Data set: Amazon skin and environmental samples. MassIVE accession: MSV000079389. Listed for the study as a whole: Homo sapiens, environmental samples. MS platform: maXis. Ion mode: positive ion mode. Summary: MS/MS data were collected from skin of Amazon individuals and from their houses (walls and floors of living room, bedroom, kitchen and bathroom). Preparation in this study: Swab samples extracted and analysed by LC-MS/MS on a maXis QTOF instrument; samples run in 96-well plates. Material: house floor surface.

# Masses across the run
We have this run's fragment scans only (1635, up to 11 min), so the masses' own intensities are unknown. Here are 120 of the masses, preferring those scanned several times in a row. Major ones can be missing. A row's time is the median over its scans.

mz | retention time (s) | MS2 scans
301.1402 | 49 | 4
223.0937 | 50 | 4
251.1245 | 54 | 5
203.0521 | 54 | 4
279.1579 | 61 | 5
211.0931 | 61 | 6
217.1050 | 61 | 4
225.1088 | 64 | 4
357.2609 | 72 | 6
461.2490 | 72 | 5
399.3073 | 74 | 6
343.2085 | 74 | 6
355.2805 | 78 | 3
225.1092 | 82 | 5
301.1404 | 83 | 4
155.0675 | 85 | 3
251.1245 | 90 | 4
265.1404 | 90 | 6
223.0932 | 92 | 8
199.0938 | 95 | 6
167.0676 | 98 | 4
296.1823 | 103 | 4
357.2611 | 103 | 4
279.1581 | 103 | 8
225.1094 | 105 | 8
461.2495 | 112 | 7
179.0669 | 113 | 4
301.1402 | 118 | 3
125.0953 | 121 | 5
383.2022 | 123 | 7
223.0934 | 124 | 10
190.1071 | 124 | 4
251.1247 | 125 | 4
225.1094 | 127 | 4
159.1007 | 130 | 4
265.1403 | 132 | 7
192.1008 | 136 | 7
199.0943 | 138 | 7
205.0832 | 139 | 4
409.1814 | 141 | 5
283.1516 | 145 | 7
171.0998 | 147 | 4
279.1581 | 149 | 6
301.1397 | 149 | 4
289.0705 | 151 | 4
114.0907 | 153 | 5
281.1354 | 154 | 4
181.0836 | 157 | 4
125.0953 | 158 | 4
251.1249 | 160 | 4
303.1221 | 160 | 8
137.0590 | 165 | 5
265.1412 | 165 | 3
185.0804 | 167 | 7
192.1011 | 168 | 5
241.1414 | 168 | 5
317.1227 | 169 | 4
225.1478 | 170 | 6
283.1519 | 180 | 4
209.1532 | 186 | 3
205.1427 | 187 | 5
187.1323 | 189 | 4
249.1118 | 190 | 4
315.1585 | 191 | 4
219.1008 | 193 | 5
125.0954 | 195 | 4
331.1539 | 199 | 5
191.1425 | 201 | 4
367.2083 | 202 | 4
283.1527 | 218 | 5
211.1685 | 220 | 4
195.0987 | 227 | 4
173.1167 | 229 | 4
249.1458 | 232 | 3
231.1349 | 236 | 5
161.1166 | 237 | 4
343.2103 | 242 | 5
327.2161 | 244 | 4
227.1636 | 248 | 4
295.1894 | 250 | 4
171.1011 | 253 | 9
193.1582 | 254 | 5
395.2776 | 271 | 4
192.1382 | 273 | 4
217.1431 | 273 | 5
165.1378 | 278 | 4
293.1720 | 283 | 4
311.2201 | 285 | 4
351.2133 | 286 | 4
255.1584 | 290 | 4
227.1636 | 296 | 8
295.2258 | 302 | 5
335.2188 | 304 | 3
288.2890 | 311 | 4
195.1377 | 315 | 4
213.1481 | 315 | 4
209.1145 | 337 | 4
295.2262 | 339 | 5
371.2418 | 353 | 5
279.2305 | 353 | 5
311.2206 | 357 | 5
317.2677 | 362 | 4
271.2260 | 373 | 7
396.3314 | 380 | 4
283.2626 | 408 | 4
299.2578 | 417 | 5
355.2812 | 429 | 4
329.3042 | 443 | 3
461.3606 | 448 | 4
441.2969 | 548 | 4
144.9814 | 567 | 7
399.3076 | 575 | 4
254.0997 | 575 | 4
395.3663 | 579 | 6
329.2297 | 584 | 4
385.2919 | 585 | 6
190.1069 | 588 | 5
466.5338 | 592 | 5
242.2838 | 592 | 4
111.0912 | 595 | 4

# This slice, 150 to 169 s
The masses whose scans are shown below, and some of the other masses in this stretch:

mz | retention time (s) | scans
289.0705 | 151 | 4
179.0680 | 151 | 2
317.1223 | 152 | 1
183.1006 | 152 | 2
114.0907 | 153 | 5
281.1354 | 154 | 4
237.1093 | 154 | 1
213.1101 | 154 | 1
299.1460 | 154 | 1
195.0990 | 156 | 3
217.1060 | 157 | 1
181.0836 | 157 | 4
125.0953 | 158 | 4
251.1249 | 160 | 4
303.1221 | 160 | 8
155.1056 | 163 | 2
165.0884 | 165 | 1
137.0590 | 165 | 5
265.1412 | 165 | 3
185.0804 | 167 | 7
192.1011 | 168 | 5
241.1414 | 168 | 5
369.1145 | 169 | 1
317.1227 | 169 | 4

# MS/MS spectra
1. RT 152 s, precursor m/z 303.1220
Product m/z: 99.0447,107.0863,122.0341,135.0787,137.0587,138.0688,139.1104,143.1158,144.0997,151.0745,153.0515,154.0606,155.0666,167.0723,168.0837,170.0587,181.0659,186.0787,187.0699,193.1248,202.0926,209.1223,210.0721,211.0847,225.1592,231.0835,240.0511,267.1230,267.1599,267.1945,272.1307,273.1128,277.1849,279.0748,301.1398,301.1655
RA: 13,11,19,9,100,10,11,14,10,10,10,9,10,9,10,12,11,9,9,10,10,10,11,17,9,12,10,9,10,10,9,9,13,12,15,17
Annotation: Best ion formula, uncertain: C17H19O5+. This scan alone may not settle the call.

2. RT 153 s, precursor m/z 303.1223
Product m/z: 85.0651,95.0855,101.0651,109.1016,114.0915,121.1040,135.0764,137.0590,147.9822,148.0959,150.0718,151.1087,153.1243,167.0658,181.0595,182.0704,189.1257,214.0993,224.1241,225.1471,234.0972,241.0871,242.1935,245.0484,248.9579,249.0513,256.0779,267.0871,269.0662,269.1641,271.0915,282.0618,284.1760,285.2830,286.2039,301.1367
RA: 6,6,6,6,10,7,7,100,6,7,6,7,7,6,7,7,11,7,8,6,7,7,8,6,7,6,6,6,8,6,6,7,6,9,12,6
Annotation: Ion C17H19O5+, likely [M+H]+ of C17H18O5; structure open. This scan alone may not settle the call.

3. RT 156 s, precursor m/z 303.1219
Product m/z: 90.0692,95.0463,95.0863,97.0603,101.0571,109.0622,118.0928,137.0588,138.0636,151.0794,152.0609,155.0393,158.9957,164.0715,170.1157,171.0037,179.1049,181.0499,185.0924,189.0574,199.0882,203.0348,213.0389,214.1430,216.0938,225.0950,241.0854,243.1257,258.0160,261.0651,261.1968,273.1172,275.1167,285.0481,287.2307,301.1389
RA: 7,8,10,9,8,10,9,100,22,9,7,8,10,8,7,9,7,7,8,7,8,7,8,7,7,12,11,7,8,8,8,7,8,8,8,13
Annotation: Assigned ions: 241.0854 C15H13O3+, 203.0348 C11H7O4+, 137.0588 C8H9O2+, 95.0863 C7H11+. Best ion formula, uncertain: C17H19O5+.

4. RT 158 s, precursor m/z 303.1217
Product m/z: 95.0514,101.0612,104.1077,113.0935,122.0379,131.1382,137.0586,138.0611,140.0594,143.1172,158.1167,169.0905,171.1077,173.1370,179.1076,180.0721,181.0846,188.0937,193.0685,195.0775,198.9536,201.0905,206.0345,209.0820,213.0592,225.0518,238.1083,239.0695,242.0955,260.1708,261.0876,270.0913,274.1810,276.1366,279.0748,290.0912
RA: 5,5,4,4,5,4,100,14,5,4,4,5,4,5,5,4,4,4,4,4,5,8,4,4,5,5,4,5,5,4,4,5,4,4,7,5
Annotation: Composition C17H19O5+; not identified further. This scan alone may not settle the call.

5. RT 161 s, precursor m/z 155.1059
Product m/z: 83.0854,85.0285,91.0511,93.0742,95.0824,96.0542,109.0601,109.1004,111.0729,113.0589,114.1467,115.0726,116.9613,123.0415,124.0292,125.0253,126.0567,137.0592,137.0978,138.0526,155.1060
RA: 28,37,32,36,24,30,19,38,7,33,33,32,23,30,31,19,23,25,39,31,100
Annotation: Best ion formula, uncertain: C9H15O2+. This scan alone may not settle the call.

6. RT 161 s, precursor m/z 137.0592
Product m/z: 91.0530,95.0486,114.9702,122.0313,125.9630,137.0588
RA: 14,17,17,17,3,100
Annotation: Best ion formula, uncertain: C8H9O2+. This scan alone may not settle the call.

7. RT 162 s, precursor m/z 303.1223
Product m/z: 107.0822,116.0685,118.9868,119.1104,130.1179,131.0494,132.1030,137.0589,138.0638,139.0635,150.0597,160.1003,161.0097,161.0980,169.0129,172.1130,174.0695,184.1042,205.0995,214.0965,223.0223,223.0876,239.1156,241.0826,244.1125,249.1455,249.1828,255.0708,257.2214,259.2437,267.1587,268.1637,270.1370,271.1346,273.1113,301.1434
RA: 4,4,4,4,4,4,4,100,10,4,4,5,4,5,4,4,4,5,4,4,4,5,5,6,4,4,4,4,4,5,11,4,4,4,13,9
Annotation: Ion C17H19O5+, likely [M+H]+ of C17H18O5; structure open. This scan alone may not settle the call.

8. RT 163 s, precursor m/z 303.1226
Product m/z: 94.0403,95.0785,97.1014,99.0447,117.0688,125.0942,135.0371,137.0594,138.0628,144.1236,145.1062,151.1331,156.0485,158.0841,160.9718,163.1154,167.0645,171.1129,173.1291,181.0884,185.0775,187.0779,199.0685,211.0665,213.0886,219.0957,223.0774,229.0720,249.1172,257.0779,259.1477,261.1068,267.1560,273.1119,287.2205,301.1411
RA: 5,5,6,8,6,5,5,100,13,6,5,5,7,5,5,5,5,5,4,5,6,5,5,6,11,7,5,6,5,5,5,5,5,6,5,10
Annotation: Assigned ions: 137.0594 C8H9O2+, 99.0447 C5H7O2+, 97.1014 C7H13+. Best ion formula, uncertain: C17H19O5+.

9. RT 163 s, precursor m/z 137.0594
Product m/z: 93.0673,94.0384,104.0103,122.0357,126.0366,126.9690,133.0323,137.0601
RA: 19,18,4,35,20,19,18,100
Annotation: Composition C8H9O2+; not identified further. This scan alone may not settle the call.

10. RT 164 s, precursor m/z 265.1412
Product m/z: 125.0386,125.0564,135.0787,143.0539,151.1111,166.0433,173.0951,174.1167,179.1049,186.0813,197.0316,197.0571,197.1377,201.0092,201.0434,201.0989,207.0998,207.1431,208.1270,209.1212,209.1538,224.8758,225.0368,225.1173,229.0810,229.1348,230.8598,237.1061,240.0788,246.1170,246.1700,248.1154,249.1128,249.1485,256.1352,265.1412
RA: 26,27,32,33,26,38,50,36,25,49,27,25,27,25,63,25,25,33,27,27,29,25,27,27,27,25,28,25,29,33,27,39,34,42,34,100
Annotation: Composition C13H22NaO4+; not identified further. Another ion of the same compound would help confirm this. Some main peaks are unassigned, so the spectrum may be mixed.

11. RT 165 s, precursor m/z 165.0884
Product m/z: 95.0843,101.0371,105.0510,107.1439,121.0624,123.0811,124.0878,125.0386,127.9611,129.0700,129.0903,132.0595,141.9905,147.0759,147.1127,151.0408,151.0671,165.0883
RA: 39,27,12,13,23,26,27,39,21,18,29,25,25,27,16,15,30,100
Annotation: Best ion formula, uncertain: C8H14NaO2+. This scan alone may not settle the call.

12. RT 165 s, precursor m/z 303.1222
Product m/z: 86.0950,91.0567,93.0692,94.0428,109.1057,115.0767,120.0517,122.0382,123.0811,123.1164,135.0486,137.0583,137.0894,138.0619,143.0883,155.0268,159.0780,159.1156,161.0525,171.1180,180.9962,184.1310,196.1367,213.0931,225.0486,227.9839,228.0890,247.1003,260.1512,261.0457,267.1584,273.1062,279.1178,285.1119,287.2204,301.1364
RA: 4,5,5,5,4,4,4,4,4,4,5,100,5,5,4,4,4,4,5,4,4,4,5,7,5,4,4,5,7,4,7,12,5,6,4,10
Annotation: Composition C17H19O5+; not identified further. This scan alone may not settle the call.

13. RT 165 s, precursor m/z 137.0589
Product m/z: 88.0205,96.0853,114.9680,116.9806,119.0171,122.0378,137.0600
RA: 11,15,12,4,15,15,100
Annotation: Best ion formula, uncertain: C8H9O2+. This scan alone may not settle the call.

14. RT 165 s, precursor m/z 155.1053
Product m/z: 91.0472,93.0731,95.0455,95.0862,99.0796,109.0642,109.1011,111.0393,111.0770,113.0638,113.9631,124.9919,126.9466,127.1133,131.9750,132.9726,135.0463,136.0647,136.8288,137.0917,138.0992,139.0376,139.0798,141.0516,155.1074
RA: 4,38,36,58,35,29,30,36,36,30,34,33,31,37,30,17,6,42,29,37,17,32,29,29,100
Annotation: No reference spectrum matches. No formula scored well. Neutral losses: C2H6O to 109.0642. Low-mass fragments fit 109.1011 C8H13+.

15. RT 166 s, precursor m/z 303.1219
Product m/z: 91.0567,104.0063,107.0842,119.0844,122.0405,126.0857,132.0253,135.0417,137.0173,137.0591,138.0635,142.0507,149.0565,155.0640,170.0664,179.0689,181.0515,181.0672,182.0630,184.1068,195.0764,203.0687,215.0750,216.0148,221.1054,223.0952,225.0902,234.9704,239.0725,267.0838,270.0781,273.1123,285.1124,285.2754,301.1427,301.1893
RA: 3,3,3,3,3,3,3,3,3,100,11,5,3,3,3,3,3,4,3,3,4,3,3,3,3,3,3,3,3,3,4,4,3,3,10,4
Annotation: Assigned product ions: 273.1123 C16H17O4+, 137.0591 C8H9O2+. Ion C17H19O5+, likely [M+H]+ of C17H18O5; structure open.

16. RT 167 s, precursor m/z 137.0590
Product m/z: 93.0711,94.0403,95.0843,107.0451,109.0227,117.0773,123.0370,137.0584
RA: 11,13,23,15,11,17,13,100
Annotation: Best ion formula, uncertain: C8H9O2+. This scan alone may not settle the call.

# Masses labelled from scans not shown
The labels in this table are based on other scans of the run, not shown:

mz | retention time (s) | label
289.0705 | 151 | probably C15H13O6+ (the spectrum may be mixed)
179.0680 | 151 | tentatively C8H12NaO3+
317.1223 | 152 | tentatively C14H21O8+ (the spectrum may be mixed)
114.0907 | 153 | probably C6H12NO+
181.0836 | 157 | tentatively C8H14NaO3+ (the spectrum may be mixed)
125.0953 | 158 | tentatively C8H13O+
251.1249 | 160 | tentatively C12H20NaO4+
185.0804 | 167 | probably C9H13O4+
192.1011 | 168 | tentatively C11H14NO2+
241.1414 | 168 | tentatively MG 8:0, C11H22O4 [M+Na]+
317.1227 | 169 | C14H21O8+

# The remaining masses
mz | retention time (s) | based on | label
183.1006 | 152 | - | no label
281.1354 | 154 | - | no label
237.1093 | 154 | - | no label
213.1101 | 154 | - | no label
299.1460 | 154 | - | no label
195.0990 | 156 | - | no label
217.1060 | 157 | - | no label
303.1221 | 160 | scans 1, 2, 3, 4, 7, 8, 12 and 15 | probably C17H18O5 [M+H]+
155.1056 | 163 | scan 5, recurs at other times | tentatively C9H15O2+ (perhaps background, or a peak's tail)
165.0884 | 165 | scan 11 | tentatively C8H14NaO2+
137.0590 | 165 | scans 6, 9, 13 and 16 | tentatively C8H9O2+
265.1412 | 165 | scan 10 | probably C13H22NaO4+ (the spectrum may be mixed)
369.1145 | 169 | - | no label